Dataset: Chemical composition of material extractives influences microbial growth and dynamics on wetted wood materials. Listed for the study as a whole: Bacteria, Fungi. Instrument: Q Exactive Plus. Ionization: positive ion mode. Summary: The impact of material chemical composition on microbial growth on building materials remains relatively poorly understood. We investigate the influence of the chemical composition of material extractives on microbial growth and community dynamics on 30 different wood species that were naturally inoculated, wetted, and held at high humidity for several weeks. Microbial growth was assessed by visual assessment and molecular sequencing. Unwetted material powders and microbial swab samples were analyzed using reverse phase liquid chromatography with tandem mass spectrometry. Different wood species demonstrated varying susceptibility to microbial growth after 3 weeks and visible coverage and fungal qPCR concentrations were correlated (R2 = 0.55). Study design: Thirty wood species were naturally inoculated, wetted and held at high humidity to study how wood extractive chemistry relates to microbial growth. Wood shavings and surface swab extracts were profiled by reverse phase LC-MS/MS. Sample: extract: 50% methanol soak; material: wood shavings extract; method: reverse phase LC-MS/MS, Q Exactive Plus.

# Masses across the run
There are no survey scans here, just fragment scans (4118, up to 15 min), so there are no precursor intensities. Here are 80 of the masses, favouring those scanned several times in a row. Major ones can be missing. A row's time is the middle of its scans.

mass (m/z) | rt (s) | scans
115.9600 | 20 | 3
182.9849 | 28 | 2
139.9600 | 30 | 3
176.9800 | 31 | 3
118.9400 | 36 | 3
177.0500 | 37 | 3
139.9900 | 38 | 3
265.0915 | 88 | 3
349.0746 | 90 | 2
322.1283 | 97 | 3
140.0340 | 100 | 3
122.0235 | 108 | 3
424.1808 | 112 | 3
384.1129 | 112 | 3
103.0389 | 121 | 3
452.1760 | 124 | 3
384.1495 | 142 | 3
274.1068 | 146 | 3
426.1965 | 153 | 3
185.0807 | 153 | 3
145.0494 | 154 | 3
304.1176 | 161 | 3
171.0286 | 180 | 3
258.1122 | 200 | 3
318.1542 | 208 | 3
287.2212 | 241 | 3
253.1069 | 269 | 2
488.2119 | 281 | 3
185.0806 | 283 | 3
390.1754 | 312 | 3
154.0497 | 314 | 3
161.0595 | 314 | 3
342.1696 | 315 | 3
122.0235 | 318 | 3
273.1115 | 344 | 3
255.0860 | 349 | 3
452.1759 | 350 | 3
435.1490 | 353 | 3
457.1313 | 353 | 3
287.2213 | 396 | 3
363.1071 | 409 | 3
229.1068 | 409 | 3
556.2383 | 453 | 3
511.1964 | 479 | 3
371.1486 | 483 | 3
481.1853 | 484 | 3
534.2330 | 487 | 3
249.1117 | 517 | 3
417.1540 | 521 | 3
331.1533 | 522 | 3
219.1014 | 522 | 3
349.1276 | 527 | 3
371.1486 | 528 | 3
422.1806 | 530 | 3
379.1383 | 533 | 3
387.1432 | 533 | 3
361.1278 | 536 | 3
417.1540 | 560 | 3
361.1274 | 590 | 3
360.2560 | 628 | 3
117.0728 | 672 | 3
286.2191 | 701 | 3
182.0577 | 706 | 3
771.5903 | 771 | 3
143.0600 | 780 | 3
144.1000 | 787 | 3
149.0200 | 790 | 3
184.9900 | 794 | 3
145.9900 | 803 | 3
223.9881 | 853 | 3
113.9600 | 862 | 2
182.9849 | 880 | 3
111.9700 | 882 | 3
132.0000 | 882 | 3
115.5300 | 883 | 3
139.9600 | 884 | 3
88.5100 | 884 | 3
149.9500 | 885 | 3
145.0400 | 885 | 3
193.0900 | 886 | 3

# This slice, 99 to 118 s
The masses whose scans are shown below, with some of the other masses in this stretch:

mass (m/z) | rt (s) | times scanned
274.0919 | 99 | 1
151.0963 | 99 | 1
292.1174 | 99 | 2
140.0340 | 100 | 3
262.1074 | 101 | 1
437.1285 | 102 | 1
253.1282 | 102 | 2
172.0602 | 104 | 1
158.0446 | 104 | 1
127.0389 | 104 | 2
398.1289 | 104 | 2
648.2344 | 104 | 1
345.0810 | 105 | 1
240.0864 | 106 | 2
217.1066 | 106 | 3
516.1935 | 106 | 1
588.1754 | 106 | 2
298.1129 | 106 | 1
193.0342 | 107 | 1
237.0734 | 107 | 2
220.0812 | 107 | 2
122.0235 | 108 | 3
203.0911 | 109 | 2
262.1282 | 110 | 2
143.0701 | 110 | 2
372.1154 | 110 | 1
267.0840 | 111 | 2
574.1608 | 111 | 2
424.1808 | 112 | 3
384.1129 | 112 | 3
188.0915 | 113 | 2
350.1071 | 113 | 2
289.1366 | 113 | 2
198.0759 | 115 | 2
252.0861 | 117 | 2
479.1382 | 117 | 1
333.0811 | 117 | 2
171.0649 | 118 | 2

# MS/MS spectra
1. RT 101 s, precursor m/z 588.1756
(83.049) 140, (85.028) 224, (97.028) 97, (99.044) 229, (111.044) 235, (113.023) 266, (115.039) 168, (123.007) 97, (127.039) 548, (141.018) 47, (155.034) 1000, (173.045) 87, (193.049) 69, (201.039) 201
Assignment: Likely formula C21H30O18 ([M+NH4]+, ion C21H34NO18+). Estimated probability 0.98.
Annotated peaks:
  201.039: C8H9O6+
  193.049: C10H9O4+
  173.045: C7H9O5+
  155.034: C7H7O4+
  141.018: C6H5O4+
  127.039: C6H7O3+
  115.039: C5H7O3+
  113.023: C5H5O3+
  111.044: C6H7O2+
  99.044: C5H7O2+
  97.028: C5H5O2+
  85.028: C4H5O2+
  83.049: C5H7O+

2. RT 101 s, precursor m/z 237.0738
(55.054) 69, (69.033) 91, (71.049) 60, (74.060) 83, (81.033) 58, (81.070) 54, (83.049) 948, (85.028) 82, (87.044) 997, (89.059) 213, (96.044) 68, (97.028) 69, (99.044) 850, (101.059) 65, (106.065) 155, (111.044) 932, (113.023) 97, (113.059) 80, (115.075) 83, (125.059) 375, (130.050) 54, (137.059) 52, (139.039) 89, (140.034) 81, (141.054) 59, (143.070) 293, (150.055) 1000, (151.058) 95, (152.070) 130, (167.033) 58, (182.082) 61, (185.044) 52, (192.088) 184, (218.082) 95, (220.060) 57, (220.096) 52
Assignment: By mass alone: 143.070 C7H11O3+, 141.054 C7H9O3+, 139.039 C7H7O3+, 130.050 C5H8NO3+, 125.059 C7H9O2+, 115.075 C6H11O2+, 113.059 C6H9O2+, 113.023 C5H5O3+, 111.044 C6H7O2+, 106.065 C7H8N+, 101.059 C5H9O2+, 99.044 C5H7O2+, 97.028 C5H5O2+, 89.059 C4H9O2+, 87.044 C4H7O2+, 85.028 C4H5O2+, 83.049 C5H7O+, 81.070 C6H9+, 81.033 C5H5O+, 74.060 C3H8NO+, 71.049 C4H7O+, 69.033 C4H5O+, 55.054 C4H7+. Often a marker: 89.059 (polyethylene glycol unit); isomers are possible.

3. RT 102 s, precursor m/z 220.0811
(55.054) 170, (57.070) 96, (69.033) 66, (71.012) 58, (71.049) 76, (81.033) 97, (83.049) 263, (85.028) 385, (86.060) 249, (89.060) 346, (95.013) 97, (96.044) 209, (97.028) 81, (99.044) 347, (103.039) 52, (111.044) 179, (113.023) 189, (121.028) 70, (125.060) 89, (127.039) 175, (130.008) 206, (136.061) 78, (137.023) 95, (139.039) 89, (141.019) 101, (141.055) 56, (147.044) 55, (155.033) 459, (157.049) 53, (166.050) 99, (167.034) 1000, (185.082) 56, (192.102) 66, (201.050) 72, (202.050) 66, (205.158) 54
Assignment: Ion formula C8H14NO6+; adduct and structure open. Estimated probability 1.00.
Annotated peaks:
  167.034: C8H7O4+ (loss of 2 H2O + NH3)
  166.050: C8H8NO3+ (loss of 3 H2O)
  157.049: C7H9O4+ (loss of CH5NO2)
  155.033: C7H7O4+
  141.055: C7H9O3+ (loss of CH5NO3)
  141.019: C6H5O4+
  139.039: C7H7O3+
  137.023: C7H5O3+
  127.039: C6H7O3+ (loss of C2H7NO3)
  125.060: C7H9O2+ (loss of CH5NO4)
  121.028: C7H5O2+
  113.023: C5H5O3+
  111.044: C6H7O2+
  103.039: C4H7O3+
  99.044: C5H7O2+
  97.028: C5H5O2+
  95.013: C5H3O2+
  89.060: C4H9O2+
  85.028: C4H5O2+
  83.049: C5H7O+
  81.033: C5H5O+
  71.049: C4H7O+
  71.012: C3H3O2+
  69.033: C4H5O+
  57.070: C4H9+
  55.054: C4H7+

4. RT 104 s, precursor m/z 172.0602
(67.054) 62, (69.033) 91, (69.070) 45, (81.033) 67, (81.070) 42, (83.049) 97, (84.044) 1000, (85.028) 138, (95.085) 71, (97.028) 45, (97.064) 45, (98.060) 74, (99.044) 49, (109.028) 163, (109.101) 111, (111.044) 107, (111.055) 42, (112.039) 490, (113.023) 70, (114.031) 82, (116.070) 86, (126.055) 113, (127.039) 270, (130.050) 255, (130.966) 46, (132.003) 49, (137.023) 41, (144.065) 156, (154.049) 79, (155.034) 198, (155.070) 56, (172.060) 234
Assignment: Ion formula C7H10NO4+; adduct and structure open. Estimated probability 1.00.
Annotated peaks:
  172.060: C7H10NO4+ (precursor)
  155.034: C7H7O4+ (loss of NH3)
  154.049: C7H8NO3+ (loss of H2O)
  144.065: C6H10NO3+ (loss of CO)
  137.023: C7H5O3+ (loss of H2O + NH3)
  130.050: C5H8NO3+ (loss of C2H2O)
  127.039: C6H7O3+ (loss of CH3NO)
  126.055: C6H8NO2+ (loss of CH2O2)
  116.070: C5H10NO2+ (loss of C2O2)
  113.023: C5H5O3+ (loss of C2H5NO)
  112.039: C5H6NO2+ (loss of C2H4O2)
  111.044: C6H7O2+ (loss of CH3NO2)
  109.028: C6H5O2+ (loss of CH5NO2)
  99.044: C5H7O2+ (loss of C2H3NO2)
  98.060: C5H8NO+ (loss of C2H2O3)
  97.064: C6H9O+ (loss of CHNO3)
  97.028: C5H5O2+ (loss of C2H5NO2)
  85.028: C4H5O2+ (loss of C3H5NO2)
  84.044: C4H6NO+ (loss of C3H4O3)
  83.049: C5H7O+ (loss of C2H3NO3)
  81.070: C6H9+ (loss of CHNO4)
  81.033: C5H5O+ (loss of C2H5NO3)
  69.070: C5H9+
  69.033: C4H5O+
  67.054: C5H7+

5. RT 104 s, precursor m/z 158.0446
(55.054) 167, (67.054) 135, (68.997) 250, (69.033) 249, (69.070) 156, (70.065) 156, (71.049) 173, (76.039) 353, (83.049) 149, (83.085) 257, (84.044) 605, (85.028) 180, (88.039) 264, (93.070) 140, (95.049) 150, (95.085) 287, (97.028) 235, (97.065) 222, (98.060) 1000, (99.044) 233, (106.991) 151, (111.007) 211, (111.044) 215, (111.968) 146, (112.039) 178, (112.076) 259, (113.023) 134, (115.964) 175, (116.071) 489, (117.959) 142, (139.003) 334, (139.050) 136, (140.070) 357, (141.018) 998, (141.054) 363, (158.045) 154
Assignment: Ion formula C6H8NO4+; adduct and structure open. Estimated probability 0.99.
Annotated peaks:
  158.045: C6H8NO4+ (precursor)
  141.018: C6H5O4+ (loss of NH3)
  113.023: C5H5O3+ (loss of CH3NO)
  112.039: C5H6NO2+ (loss of CH2O2)
  111.007: C5H3O3+ (loss of CH5NO)
  99.044: C5H7O2+ (loss of CHNO2)
  97.028: C5H5O2+ (loss of CH3NO2)
  88.039: C3H6NO2+ (loss of C3H2O2)
  85.028: C4H5O2+ (loss of C2H3NO2)
  84.044: C4H6NO+ (loss of C2H2O3)
  83.049: C5H7O+ (loss of CHNO3)
  76.039: C2H6NO2+ (loss of C4H2O2)
  71.049: C4H7O+ (loss of C2HNO3)
  70.065: C4H8N+ (loss of C2O4)
  69.033: C4H5O+ (loss of C2H3NO3)
  68.997: C3HO2+ (loss of C3H7NO2)
  67.054: C5H7+ (loss of CHNO4)
  55.054: C4H7+

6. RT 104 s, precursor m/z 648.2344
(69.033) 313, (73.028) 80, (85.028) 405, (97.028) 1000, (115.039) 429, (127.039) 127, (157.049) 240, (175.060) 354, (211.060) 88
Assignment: Ion formula C24H42NO19+; adduct and structure open. Estimated probability 0.97.
Annotated peaks:
  211.060: C10H11O5+
  175.060: C7H11O5+
  157.049: C7H9O4+
  127.039: C6H7O3+
  115.039: C5H7O3+
  97.028: C5H5O2+
  85.028: C4H5O2+
  73.028: C3H5O2+
  69.033: C4H5O+

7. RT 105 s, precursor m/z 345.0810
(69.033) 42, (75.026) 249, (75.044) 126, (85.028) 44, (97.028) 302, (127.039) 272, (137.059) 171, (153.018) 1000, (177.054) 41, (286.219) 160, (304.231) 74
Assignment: [M+H]+ of C14H16O10; probably Theogallin, O=C(OC1CC(O)(C(=O)O)CC(O)C1O)c1cc(O)c(O)c(O)c1 or a near isomer. Estimated probability 0.86.
Annotated peaks:
  177.054: C10H9O3+
  153.018: C7H5O4+
  137.059: C8H9O2+
  127.039: C6H7O3+
  97.028: C5H5O2+
  85.028: C4H5O2+
  75.044: C3H7O2+
  69.033: C4H5O+
Possible structures (probability):
  Theogallin, O=C(OC1CC(O)(C(=O)O)CC(O)C1O)c1cc(O)c(O)c(O)c1 as [M+H]+, p=44%
  O=C(OC1(C(=O)O)CC(O)C(O)C(O)C1)c1cc(O)c(O)c(O)c1 as [M+H]+, p=8%
  4-O-Galloylquinic acid, O=C(OC1C(O)CC(O)(C(=O)O)CC1O)c1cc(O)c(O)c(O)c1 as [M+H]+, p=4%
  O=C(OCC1OC(O)(CO)C(O)C(O)C1O)c1cc(O)c(O)c(O)c1 as [M+H-H2O]+, p=4%
  galloylquinic acid, O=C(c1cc(O)c(O)c(O)c1)C1C(O)C(O)C(O)CC1(O)C(=O)O as [M+H]+, p=3%
  not listed, p=37%

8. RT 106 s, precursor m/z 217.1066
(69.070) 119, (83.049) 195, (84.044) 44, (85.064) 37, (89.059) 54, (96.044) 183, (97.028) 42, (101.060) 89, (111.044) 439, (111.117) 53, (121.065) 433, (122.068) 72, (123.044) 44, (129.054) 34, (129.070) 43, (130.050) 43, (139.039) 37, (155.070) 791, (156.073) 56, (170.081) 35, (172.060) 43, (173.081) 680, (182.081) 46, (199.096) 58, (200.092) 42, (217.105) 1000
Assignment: Ion formula C10H17O5+; adduct and structure open. Estimated probability 0.99.
Annotated peaks:
  217.105: C10H17O5+ (precursor)
  199.096: C10H15O4+ (loss of H2O)
  173.081: C8H13O4+ (loss of C2H4O)
  155.070: C8H11O3+ (loss of C2H6O2)
  139.039: C7H7O3+
  129.054: C6H9O3+ (loss of C4H8O2)
  123.044: C7H7O2+
  121.065: C8H9O+
  111.117: C8H15+
  111.044: C6H7O2+
  101.060: C5H9O2+
  97.028: C5H5O2+
  89.059: C4H9O2+
  85.064: C5H9O+
  83.049: C5H7O+
  69.070: C5H9+

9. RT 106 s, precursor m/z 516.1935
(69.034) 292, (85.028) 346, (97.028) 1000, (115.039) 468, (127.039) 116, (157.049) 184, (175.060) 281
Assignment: Likely formula C19H30O15 ([M+NH4]+, ion C19H34NO15+). Estimated probability 0.97.
Annotated peaks:
  175.060: C7H11O5+
  157.049: C7H9O4+
  127.039: C6H7O3+
  115.039: C5H7O3+
  97.028: C5H5O2+
  85.028: C4H5O2+
  69.034: C4H5O+

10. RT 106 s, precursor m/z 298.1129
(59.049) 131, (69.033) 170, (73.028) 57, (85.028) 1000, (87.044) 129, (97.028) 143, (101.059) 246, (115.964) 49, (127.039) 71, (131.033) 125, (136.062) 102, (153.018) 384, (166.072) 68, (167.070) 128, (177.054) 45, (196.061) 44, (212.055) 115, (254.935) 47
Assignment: By mass alone: 136.062 C5H6N5+, 101.059 C5H9O2+, 97.028 C5H5O2+, 87.044 C4H7O2+, 85.028 C4H5O2+, 73.028 C3H5O2+, 69.033 C4H5O+, 59.049 C3H7O+.

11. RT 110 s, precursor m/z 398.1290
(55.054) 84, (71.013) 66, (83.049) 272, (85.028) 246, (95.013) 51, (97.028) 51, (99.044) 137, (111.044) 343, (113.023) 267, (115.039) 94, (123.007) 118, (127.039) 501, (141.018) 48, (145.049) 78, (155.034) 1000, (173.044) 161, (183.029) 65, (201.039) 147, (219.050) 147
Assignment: Likely formula C14H20O12 ([M+NH4]+, ion C14H24NO12+). Estimated probability 0.96.
Annotated peaks:
  219.050: C8H11O7+
  201.039: C8H9O6+
  183.029: C8H7O5+
  173.044: C7H9O5+
  155.034: C7H7O4+
  145.049: C6H9O4+
  141.018: C6H5O4+
  127.039: C6H7O3+
  115.039: C5H7O3+
  113.023: C5H5O3+
  111.044: C6H7O2+
  99.044: C5H7O2+
  97.028: C5H5O2+
  95.013: C5H3O2+
  85.028: C4H5O2+
  83.049: C5H7O+
  71.013: C3H3O2+
  55.054: C4H7+

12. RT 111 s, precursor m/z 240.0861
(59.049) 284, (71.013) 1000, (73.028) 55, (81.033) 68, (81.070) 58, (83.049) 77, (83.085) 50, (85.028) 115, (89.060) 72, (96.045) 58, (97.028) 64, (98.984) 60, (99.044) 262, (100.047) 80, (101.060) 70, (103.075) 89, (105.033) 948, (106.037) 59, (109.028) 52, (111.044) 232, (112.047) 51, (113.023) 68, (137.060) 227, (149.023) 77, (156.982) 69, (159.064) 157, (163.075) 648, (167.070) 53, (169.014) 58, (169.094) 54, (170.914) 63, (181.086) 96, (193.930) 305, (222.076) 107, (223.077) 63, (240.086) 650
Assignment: Tentative composition C11H14NO5+. Another ion of the same compound would help confirm this. Estimated probability 0.60.
Annotated peaks:
  240.086: C11H14NO5+ (precursor)
  222.076: C11H12NO4+ (loss of H2O)
  181.086: C10H13O3+ (loss of CHNO2)
  169.014: C7H5O5+ (loss of C4H9N)
  167.070: C9H11O3+ (loss of C2H3NO2)
  163.075: C10H11O2+ (loss of CH3NO3)
  159.064: C7H11O4+ (loss of C4H3NO)
  149.023: C8H5O3+ (loss of C3H9NO2)
  137.060: C8H9O2+
  113.023: C5H5O3+
  111.044: C6H7O2+
  109.028: C6H5O2+
  105.033: C7H5O+
  103.075: C5H11O2+
  101.060: C5H9O2+
  99.044: C5H7O2+
  97.028: C5H5O2+
  96.045: C5H6NO+
  89.060: C4H9O2+
  85.028: C4H5O2+
  83.085: C6H11+
  83.049: C5H7O+
  81.070: C6H9+
  81.033: C5H5O+
  73.028: C3H5O2+
  71.013: C3H3O2+
  59.049: C3H7O+

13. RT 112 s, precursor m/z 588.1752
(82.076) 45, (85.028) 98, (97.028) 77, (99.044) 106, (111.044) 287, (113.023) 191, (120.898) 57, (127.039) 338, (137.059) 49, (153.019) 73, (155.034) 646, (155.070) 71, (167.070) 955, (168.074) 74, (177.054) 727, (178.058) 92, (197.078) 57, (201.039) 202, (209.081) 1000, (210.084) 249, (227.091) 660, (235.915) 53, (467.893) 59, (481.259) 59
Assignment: Likely formula C21H30O18 ([M+NH4]+, ion C21H34NO18+). A better scan would help confirm this. Estimated probability 0.86.
Annotated peaks:
  227.091: C11H15O5+
  209.081: C11H13O4+
  201.039: C8H9O6+
  177.054: C10H9O3+
  167.070: C9H11O3+
  155.070: C8H11O3+
  155.034: C7H7O4+
  153.019: C7H5O4+
  137.059: C8H9O2+
  127.039: C6H7O3+
  113.023: C5H5O3+
  111.044: C6H7O2+
  99.044: C5H7O2+
  97.028: C5H5O2+
  85.028: C4H5O2+

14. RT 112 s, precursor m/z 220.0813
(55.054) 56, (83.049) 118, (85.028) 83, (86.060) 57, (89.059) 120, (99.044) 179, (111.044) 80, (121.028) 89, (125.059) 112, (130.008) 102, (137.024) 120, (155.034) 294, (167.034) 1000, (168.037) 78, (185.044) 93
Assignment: Likely formula C8H10O6 ([M+NH4]+, ion C8H14NO6+). Estimated probability 0.96.
Annotated peaks:
  185.044: C8H9O5+ (loss of H2O + NH3)
  167.034: C8H7O4+ (loss of 2 H2O + NH3)
  155.034: C7H7O4+
  137.024: C7H5O3+
  125.059: C7H9O2+ (loss of CH5NO4)
  121.028: C7H5O2+
  111.044: C6H7O2+
  99.044: C5H7O2+
  89.059: C4H9O2+
  85.028: C4H5O2+
  83.049: C5H7O+
  55.054: C4H7+
Possible structures for C8H10O6 [M+NH4]+ (probability):
  5-(1,2,3-trihydroxypropyl)furan-2-carboxylic acid, O=C(O)c1ccc(C(O)C(O)CO)o1, p=48%
  6-(1,2-dihydroxyethyl)oxepane-3,4,5-trione, O=C1COCC(C(O)CO)C(=O)C1=O, p=10%
  O=C1C=C2C(O)C(CO)OC(O)C2O1, p=6%
  not listed, p=36%

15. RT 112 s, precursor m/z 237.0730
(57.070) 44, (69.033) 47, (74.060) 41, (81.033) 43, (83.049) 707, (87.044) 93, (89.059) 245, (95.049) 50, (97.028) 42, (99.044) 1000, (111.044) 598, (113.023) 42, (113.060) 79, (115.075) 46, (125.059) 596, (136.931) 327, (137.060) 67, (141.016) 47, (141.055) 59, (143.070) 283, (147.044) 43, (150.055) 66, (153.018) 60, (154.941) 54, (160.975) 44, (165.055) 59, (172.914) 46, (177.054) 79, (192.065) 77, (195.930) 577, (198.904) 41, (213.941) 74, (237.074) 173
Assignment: Ion formula C10H14NaO5+; adduct and structure open. Another ion of the same compound would help confirm this. Estimated probability 0.90.
Annotated peaks:
  237.074: C10H14NaO5+ (precursor)
  177.054: C10H9O3+
  165.055: C9H9O3+
  153.018: C7H5O4+
  147.044: C9H7O2+
  143.070: C7H11O3+ (loss of C3H3NaO2)
  141.055: C7H9O3+ (loss of C3H5NaO2)
  141.016: C4H6NaO4+ (loss of C6H8O)
  137.060: C8H9O2+
  125.059: C7H9O2+
  115.075: C6H11O2+
  113.060: C6H9O2+
  113.023: C5H5O3+
  111.044: C6H7O2+
  99.044: C5H7O2+
  97.028: C5H5O2+
  95.049: C6H7O+
  89.059: C4H9O2+
  87.044: C4H7O2+
  83.049: C5H7O+
  81.033: C5H5O+
  69.033: C4H5O+
  57.070: C4H9+

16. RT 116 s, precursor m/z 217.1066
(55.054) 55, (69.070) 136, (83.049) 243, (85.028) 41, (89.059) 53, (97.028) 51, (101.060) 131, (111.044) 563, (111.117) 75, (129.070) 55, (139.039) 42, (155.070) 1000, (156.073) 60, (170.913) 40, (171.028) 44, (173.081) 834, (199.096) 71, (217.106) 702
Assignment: Ion formula C10H17O5+; adduct and structure open. Estimated probability 0.99.
Annotated peaks:
  217.106: C10H17O5+ (precursor)
  199.096: C10H15O4+ (loss of H2O)
  173.081: C8H13O4+ (loss of C2H4O)
  155.070: C8H11O3+ (loss of C2H6O2)
  139.039: C7H7O3+
  111.117: C8H15+
  111.044: C6H7O2+
  101.060: C5H9O2+
  97.028: C5H5O2+
  89.059: C4H9O2+
  85.028: C4H5O2+
  83.049: C5H7O+
  69.070: C5H9+
  55.054: C4H7+

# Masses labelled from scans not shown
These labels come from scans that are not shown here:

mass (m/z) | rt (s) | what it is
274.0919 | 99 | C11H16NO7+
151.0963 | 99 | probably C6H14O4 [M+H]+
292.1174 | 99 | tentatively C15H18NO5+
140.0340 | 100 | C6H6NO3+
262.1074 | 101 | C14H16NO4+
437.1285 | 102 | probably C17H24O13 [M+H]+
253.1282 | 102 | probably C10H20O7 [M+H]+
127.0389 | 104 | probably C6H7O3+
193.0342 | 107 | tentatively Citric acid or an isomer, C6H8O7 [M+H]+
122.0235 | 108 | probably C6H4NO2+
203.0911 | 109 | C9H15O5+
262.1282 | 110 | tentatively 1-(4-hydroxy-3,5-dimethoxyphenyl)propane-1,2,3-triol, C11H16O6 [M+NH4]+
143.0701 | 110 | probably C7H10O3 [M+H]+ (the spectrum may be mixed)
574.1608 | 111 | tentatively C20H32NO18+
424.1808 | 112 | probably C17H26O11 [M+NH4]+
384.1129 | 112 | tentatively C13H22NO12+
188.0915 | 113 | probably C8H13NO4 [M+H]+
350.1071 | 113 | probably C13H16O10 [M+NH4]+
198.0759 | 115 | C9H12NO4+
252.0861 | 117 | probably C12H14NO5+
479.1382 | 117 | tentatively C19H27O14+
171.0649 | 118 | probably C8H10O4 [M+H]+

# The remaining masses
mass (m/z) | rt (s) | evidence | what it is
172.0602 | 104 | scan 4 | C7H10NO4+
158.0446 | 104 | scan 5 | C6H8NO4+
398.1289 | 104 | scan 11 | probably C14H20O12 [M+NH4]+
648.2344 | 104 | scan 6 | C24H42NO19+
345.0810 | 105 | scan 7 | likely Theogallin or an isomer, C14H16O10 [M+H]+
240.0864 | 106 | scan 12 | tentatively C11H14NO5+
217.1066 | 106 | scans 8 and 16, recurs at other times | C10H17O5+ (perhaps background, or a peak's tail)
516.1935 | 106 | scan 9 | probably C19H30O15 [M+NH4]+
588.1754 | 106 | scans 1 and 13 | probably C21H30O18 [M+NH4]+
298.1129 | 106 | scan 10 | unknown
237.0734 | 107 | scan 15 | probably C10H14NaO5+
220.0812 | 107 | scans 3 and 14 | probably C8H10O6 [M+NH4]+
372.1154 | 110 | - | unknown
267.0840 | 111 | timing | probably [M+Na]+ of the molecule that gives 262.1282 (C11H16O6)
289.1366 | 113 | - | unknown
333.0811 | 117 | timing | probably [M+H]+ of the molecule that gives 350.1071 (C13H16O10)

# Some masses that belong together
- At 110 s, 2 masses probably come from one molecule, tentatively 1-(4-hydroxy-3,5-dimethoxyphenyl)propane-1,2,3-triol (C11H16O6): 262.1282 [M+NH4]+ and 267.0840 [M+Na]+.
- At 113 s, 2 masses probably come from one molecule, C13H16O10: 350.1071 [M+NH4]+ and 333.0811 [M+H]+.